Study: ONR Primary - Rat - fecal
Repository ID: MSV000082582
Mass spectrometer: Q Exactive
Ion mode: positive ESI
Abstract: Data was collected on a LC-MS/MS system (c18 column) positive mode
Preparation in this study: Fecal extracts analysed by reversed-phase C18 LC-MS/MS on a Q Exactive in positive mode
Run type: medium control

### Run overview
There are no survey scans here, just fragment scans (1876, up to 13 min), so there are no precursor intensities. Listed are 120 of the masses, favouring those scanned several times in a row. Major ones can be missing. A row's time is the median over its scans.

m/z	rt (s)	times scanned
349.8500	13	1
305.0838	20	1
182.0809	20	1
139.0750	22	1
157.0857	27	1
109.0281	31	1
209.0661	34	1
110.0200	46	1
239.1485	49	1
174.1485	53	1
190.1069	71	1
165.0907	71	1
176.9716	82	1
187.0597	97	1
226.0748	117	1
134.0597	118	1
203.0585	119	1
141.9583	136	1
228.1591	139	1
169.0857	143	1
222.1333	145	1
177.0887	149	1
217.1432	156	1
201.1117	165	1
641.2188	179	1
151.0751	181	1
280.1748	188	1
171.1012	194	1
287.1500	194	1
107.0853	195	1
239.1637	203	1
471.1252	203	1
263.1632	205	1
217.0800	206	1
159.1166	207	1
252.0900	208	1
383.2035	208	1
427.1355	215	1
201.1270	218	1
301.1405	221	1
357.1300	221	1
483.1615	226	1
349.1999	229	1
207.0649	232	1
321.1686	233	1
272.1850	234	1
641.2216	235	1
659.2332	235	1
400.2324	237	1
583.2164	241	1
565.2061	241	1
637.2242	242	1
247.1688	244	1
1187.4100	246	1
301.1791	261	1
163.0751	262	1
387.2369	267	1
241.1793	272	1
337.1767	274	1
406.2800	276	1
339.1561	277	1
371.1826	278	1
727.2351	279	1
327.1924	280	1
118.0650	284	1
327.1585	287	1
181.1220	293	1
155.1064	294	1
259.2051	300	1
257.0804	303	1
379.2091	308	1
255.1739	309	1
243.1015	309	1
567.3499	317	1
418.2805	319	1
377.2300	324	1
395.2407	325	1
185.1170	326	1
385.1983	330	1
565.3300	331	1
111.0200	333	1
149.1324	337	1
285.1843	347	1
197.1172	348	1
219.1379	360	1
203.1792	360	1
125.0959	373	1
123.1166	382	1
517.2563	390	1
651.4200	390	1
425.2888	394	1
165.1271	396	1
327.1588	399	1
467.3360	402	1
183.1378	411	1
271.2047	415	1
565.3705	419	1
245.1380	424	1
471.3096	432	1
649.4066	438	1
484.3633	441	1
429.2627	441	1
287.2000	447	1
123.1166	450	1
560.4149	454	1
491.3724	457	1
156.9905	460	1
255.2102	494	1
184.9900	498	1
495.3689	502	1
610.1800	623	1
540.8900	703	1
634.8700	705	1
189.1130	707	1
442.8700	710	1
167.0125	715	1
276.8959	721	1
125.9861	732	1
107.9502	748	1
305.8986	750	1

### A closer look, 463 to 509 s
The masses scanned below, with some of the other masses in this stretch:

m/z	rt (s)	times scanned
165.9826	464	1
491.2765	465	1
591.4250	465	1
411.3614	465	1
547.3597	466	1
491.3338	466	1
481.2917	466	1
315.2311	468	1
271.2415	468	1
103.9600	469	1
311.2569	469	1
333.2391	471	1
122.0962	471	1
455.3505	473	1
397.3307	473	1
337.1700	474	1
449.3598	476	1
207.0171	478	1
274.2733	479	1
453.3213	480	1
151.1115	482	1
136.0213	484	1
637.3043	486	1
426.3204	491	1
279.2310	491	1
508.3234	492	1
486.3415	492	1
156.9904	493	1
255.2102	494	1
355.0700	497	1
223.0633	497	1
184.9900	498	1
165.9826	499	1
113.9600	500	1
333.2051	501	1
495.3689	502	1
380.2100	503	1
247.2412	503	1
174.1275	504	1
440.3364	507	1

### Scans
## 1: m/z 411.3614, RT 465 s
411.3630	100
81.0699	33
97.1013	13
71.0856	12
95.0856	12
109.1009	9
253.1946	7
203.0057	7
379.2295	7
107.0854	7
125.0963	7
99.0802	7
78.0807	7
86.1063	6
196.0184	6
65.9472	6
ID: Best ion formula, uncertain: C29H47O+.
Annotated peaks:
71.0856 = C5H11+
81.0699 = C6H9+
95.0856 = C7H11+
97.1013 = C7H13+
99.0802 = C6H11O+
107.0854 = C8H11+
109.1009 = C8H13+
125.0963 = C8H13O+
253.1946 = C19H25+ (C10H22O lost)
411.3630 = precursor

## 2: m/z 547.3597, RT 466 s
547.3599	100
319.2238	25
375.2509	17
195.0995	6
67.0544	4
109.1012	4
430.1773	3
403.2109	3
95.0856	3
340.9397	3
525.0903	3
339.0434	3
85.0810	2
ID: Ion C30H52NaO7+, likely [M+Na]+ of C30H52O7; structure open.
Annotated peaks:
67.0544 = C5H7+
95.0856 = C7H11+
109.1012 = C8H13+
195.0995 = C9H16NaO3+
319.2238 = C18H32NaO3+
375.2509 = C21H36NaO4+ (C9H16O3 lost)
547.3599 = precursor

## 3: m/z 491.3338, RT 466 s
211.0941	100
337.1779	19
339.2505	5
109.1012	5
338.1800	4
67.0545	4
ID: Tentative formulas, best first: C27H48NaO6+, score 0.10.

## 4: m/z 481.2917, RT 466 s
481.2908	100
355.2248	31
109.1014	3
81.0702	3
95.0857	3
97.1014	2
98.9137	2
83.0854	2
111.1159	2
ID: Ion C28H42NaO5+, likely [M+Na]+ of C28H42O5; structure open.
Annotated peaks:
81.0702 = C6H9+
83.0854 = C6H11+
95.0857 = C7H11+
97.1014 = C7H13+
109.1014 = C8H13+
111.1159 = C8H15+
355.2248 = C21H32NaO3+ (C7H10O2 lost)
481.2908 = precursor

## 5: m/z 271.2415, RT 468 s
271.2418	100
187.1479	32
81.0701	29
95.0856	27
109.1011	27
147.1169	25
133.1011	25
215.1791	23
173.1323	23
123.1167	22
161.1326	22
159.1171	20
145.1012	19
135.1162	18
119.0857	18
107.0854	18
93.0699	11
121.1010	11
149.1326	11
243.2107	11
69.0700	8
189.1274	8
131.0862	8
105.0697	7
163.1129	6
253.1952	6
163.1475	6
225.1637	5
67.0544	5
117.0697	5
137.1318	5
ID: The ion is C20H31+.
Annotated peaks:
67.0544 = C5H7+
69.0700 = C5H9+
81.0701 = C6H9+ (C14H22 lost)
93.0699 = C7H9+ (C13H22 lost)
95.0856 = C7H11+ (C13H20 lost)
105.0697 = C8H9+ (C12H22 lost)
107.0854 = C8H11+ (C12H20 lost)
109.1011 = C8H13+ (C12H18 lost)
117.0697 = C9H9+ (C11H22 lost)
119.0857 = C9H11+ (C11H20 lost)
121.1010 = C9H13+ (C11H18 lost)
123.1167 = C9H15+ (C11H16 lost)
131.0862 = C10H11+ (C10H20 lost)
133.1011 = C10H13+ (C10H18 lost)
135.1162 = C10H15+ (C10H16 lost)
137.1318 = C10H17+ (C10H14 lost)
145.1012 = C11H13+ (C9H18 lost)
147.1169 = C11H15+ (C9H16 lost)
149.1326 = C11H17+ (C9H14 lost)
159.1171 = C12H15+ (C8H16 lost)
161.1326 = C12H17+ (C8H14 lost)
163.1475 = C12H19+ (C8H12 lost)
173.1323 = C13H17+ (C7H14 lost)
187.1479 = C14H19+ (C6H12 lost)
215.1791 = C16H23+ (C4H8 lost)
243.2107 = C18H27+ (C2H4 lost)
271.2418 = precursor

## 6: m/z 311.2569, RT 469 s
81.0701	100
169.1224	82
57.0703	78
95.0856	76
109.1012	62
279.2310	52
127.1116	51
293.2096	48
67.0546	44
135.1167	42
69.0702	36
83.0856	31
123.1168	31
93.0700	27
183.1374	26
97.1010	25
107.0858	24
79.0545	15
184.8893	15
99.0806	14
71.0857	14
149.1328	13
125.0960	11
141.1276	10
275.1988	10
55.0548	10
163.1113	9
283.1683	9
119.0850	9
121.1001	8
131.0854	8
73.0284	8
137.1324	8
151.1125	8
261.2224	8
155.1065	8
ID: The ion is C19H35O3+. Class: Fatty Acyls.
Annotated peaks:
55.0548 = C4H7+
57.0703 = C4H9+
67.0546 = C5H7+
69.0702 = C5H9+
71.0857 = C5H11+
73.0284 = C3H5O2+
79.0545 = C6H7+
81.0701 = C6H9+
83.0856 = C6H11+
93.0700 = C7H9+
95.0856 = C7H11+
97.1010 = C7H13+
99.0806 = C6H11O+
107.0858 = C8H11+
109.1012 = C8H13+
119.0850 = C9H11+
121.1001 = C9H13+ (C10H22O3 lost)
123.1168 = C9H15+ (C10H20O3 lost)
125.0960 = C8H13O+ (C11H22O2 lost)
127.1116 = C8H15O+ (C11H20O2 lost)
131.0854 = C10H11+
135.1167 = C10H15+ (C9H20O3 lost)
137.1324 = C10H17+ (C9H18O3 lost)
141.1276 = C9H17O+ (C10H18O2 lost)
149.1328 = C11H17+ (C8H18O3 lost)
151.1125 = C10H15O+ (C9H20O2 lost)
155.1065 = C9H15O2+ (C10H20O lost)
163.1113 = C11H15O+
169.1224 = C10H17O2+ (C9H18O lost)
183.1374 = C11H19O2+ (C8H16O lost)
279.2310 = C18H31O2+ (CH4O lost)

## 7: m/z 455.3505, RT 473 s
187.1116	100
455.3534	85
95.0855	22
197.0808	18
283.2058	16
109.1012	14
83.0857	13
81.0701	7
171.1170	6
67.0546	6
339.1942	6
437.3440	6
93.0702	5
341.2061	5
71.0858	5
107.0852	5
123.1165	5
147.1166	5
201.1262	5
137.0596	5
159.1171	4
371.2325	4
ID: The ion is C30H47O3+.
Annotated peaks:
67.0546 = C5H7+
71.0858 = C5H11+
81.0701 = C6H9+
83.0857 = C6H11+
93.0702 = C7H9+
95.0855 = C7H11+
107.0852 = C8H11+
109.1012 = C8H13+
123.1165 = C9H15+
137.0596 = C8H9O2+
147.1166 = C11H15+
159.1171 = C12H15+
171.1170 = C13H15+
187.1116 = C13H15O+
283.2058 = C20H27O+ (C10H20O2 lost)
455.3534 = precursor

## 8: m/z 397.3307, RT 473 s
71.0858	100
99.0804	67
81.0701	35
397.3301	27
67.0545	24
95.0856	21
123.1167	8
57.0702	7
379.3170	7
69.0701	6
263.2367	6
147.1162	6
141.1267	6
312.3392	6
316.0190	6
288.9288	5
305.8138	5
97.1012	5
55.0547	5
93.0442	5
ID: The ion is C24H45O4+.
Annotated peaks:
55.0547 = C4H7+
57.0702 = C4H9+
67.0545 = C5H7+
69.0701 = C5H9+
71.0858 = C5H11+
81.0701 = C6H9+
95.0856 = C7H11+
97.1012 = C7H13+
99.0804 = C6H11O+
123.1167 = C9H15+
141.1267 = C9H17O+
147.1162 = C11H15+
263.2367 = C18H31O+ (C6H14O3 lost)
397.3301 = precursor

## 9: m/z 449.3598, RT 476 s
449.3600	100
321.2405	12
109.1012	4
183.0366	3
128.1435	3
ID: Best ion formula, uncertain: C26H50NaO4+.
Annotated peaks:
109.1012 = C8H13+
321.2405 = C18H34NaO3+ (C8H16O lost)
449.3600 = precursor
Chance of each structure for C26H50O4 [M+Na]+:
Dioctyl sebacate, CCCCCCCCOC(=O)CCCCCCCCC(=O)OCCCCCCCC, p=28%
other, p=72%

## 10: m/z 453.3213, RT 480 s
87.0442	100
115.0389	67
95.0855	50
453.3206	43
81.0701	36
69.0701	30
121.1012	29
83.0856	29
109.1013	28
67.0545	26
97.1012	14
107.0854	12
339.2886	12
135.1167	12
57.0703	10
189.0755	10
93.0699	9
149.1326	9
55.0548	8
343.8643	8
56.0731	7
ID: Best ion formula, uncertain: C26H45O6+.
Annotated peaks:
55.0548 = C4H7+
57.0703 = C4H9+
67.0545 = C5H7+
69.0701 = C5H9+
81.0701 = C6H9+
83.0856 = C6H11+
87.0442 = C4H7O2+
93.0699 = C7H9+
95.0855 = C7H11+
97.1012 = C7H13+
107.0854 = C8H11+
109.1013 = C8H13+
115.0389 = C5H7O3+
121.1012 = C9H13+
135.1167 = C10H15+
149.1326 = C11H17+
189.0755 = C8H13O5+
339.2886 = C21H39O3+ (C5H6O3 lost)
453.3206 = precursor

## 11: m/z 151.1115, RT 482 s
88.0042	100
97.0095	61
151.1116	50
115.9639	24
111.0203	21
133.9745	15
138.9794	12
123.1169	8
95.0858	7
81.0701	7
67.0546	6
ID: The ion is C10H15O+. This ion alone may not settle the call. Some main peaks are unassigned, so the spectrum may be mixed.

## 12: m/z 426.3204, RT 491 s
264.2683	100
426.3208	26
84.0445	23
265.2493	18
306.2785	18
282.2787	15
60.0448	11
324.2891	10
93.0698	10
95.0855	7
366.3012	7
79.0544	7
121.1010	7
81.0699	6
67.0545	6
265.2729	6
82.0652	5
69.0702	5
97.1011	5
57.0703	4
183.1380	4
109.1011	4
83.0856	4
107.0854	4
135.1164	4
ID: The ion is C24H44NO5+.
Annotated peaks:
57.0703 = C4H9+
60.0448 = C2H6NO+
67.0545 = C5H7+
69.0702 = C5H9+
79.0544 = C6H7+
81.0699 = C6H9+
82.0652 = C5H8N+
83.0856 = C6H11+
84.0445 = C4H6NO+
93.0698 = C7H9+
95.0855 = C7H11+
97.1011 = C7H13+
107.0854 = C8H11+
109.1011 = C8H13+
121.1010 = C9H13+
135.1164 = C10H15+
183.1380 = C11H19O2+
264.2683 = C18H34N+ (C6H10O5 lost)
282.2787 = C18H36NO+ (C6H8O4 lost)
306.2785 = C20H36NO+ (C4H8O4 lost)
324.2891 = C20H38NO2+ (C4H6O3 lost)
366.3012 = C22H40NO3+ (C2H4O2 lost)
426.3208 = precursor
Chance of each structure:
N,O,O-Triacetylsphingosine, CCCCCCCCCCCCCC=CC(OC(C)=O)C(COC(C)=O)NC(C)=O as [M+H]+, p=31%
CCCCCCCCCCCCCCC(O)C(OC(C)=O)C(COC(C)=O)NC(C)=O as [M+H-H2O]+, p=7%
CCCCCCCCCCCCCCC(OC(C)=O)C(O)C(COC(C)=O)NC(C)=O as [M+H-H2O]+, p=6%
CCCCCCCCCCCCCCC(OC(C)=O)C(OC(C)=O)C(CO)NC(C)=O as [M+H-H2O]+, p=5%
other, p=51%

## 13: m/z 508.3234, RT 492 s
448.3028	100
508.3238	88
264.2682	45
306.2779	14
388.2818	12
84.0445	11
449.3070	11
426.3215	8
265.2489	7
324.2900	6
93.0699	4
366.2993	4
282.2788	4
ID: Ion C26H47NNaO7+, likely [M+Na]+ of C26H47NO7; structure open.
Annotated peaks:
84.0445 = C4H6NO+
93.0699 = C7H9+
264.2682 = C18H34N+
282.2788 = C18H36NO+
324.2900 = C20H38NO2+ (C6H9NaO5 lost)
366.2993 = C22H40NO3+ (C4H7NaO4 lost)
388.2818 = C22H39NNaO3+ (C4H8O4 lost)
426.3215 = C24H44NO5+ (C2H3NaO2 lost)
448.3028 = C24H43NNaO5+ (C2H4O2 lost)
508.3238 = precursor
Chance of each structure for C26H47NO7 [M+Na]+:
[(2S,3S,4R)-2-acetamido-3,4-diacetyloxyoctadecyl] acetate, CCCCCCCCCCCCCCC(OC(C)=O)C(OC(C)=O)C(COC(C)=O)NC(C)=O, p=33%
CC(=O)NC(COC(C)=O)C(OC(C)=O)C(CCCCCCCCCCCC(C)C)OC(C)=O (in silico), p=7%
[(2R,3R,6S)-2-acetamido-3,6-diacetyloxyoctadecyl] acetate, CCCCCCCCCCCCC(CCC(OC(C)=O)C(COC(C)=O)NC(C)=O)OC(C)=O, p=5%
other, p=55%

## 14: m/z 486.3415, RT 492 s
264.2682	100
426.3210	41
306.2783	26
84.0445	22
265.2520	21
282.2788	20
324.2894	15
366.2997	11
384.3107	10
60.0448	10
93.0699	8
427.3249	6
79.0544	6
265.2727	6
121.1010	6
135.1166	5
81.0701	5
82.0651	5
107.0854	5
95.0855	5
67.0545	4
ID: Elutes with scan 13, and the two masses fit one molecule, C26H47NO7, as [M+Na]+ there and [M+H]+ here. Tentatively [(2S,3S,4R)-2-acetamido-3,4-diacetyloxyoctadecyl] acetate, CCCCCCCCCCCCCCC(OC(C)=O)C(OC(C)=O)C(COC(C)=O)NC(C)=O or a related isomer (C26H47NO7, [M+H]+).
Annotated peaks:
60.0448 = C2H6NO+
67.0545 = C5H7+
79.0544 = C6H7+
81.0701 = C6H9+
82.0651 = C5H8N+
84.0445 = C4H6NO+
93.0699 = C7H9+
95.0855 = C7H11+
107.0854 = C8H11+
121.1010 = C9H13+
135.1166 = C10H15+
264.2682 = C18H34N+
265.2520 = C18H33O+
282.2788 = C18H36NO+
306.2783 = C20H36NO+ (C6H12O6 lost)
324.2894 = C20H38NO2+ (C6H10O5 lost)
366.2997 = C22H40NO3+ (C4H8O4 lost)
384.3107 = C22H42NO4+ (C4H6O3 lost)
426.3210 = C24H44NO5+ (C2H4O2 lost)
Chance of each structure for C26H47NO7 [M+H]+:
[(2S,3S,4R)-2-acetamido-3,4-diacetyloxyoctadecyl] acetate, CCCCCCCCCCCCCCC(OC(C)=O)C(OC(C)=O)C(COC(C)=O)NC(C)=O, p=32%
CC(=O)NC(COC(C)=O)C(OC(C)=O)C(CCCCCCCCCCCC(C)C)OC(C)=O (in silico), p=6%
other, p=62%

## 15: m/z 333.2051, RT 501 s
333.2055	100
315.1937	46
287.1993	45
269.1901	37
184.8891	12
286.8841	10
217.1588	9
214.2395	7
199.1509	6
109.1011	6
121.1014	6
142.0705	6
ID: Ion C20H29O4+, likely [M+H]+ of C20H28O4; structure open.

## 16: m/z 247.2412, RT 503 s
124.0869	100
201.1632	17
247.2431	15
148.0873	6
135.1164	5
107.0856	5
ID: Best ion formula, uncertain: C18H31+. This ion alone may not settle the call. Some main peaks are unassigned, so the spectrum may be mixed.

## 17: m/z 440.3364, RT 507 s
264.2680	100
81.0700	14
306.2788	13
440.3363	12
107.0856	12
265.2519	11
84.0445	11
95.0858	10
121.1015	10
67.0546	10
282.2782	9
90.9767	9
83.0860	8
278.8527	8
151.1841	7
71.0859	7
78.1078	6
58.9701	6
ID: Best ion formula, uncertain: C25H46NO5+.
Annotated peaks:
67.0546 = C5H7+
71.0859 = C5H11+
81.0700 = C6H9+
83.0860 = C6H11+
84.0445 = C4H6NO+
95.0858 = C7H11+
107.0856 = C8H11+
121.1015 = C9H13+
264.2680 = C18H34N+ (C7H12O5 lost)
265.2519 = C18H33O+ (C7H13NO4 lost)
282.2782 = C18H36NO+ (C7H10O4 lost)
306.2788 = C20H36NO+ (C5H10O4 lost)
440.3363 = precursor

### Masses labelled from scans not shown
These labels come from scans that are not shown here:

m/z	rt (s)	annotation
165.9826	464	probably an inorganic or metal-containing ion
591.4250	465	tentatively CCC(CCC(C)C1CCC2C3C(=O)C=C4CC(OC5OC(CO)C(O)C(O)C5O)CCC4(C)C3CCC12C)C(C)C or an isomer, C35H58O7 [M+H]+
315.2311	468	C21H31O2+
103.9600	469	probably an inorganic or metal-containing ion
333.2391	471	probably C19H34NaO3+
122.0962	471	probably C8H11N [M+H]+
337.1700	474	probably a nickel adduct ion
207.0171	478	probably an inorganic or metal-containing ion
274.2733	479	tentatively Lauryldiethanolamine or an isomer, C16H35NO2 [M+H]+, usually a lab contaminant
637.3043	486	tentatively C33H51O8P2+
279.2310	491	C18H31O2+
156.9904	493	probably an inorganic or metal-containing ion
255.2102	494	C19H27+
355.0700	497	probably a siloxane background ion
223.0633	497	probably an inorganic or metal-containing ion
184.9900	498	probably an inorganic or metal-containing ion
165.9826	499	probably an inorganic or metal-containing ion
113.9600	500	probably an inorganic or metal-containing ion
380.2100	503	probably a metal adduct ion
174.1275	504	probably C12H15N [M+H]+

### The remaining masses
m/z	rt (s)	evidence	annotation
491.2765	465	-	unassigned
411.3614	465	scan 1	tentatively C29H47O+
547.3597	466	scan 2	probably C30H52O7 [M+Na]+
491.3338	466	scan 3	unassigned
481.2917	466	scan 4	probably C28H42O5 [M+Na]+
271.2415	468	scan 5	C20H31+
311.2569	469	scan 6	C19H35O3+
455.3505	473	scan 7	C30H47O3+
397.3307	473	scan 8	C24H45O4+
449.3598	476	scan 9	tentatively C26H50NaO4+
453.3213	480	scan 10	tentatively C26H45O6+
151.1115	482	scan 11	probably C10H15O+ (the spectrum may be mixed)
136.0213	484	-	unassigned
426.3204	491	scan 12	C24H44NO5+
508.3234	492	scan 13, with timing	probably [M+Na]+ of the molecule that gives 486.3415 (C26H47NO7)
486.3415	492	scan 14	tentatively [(2S,3S,4R)-2-acetamido-3,4-diacetyloxyoctadecyl] acetate or an isomer, C26H47NO7 [M+H]+
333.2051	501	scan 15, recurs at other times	probably C20H28O4 [M+H]+ (perhaps background, or a peak's tail)
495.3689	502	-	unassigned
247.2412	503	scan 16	tentatively C18H31+ (the spectrum may be mixed)
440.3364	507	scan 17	tentatively C25H46NO5+

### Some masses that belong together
- At 492 s, 2 masses probably come from one molecule, tentatively [(2S,3S,4R)-2-acetamido-3,4-diacetyloxyoctadecyl] acetate or an isomer (C26H47NO7): 486.3415 [M+H]+ and 508.3234 [M+Na]+.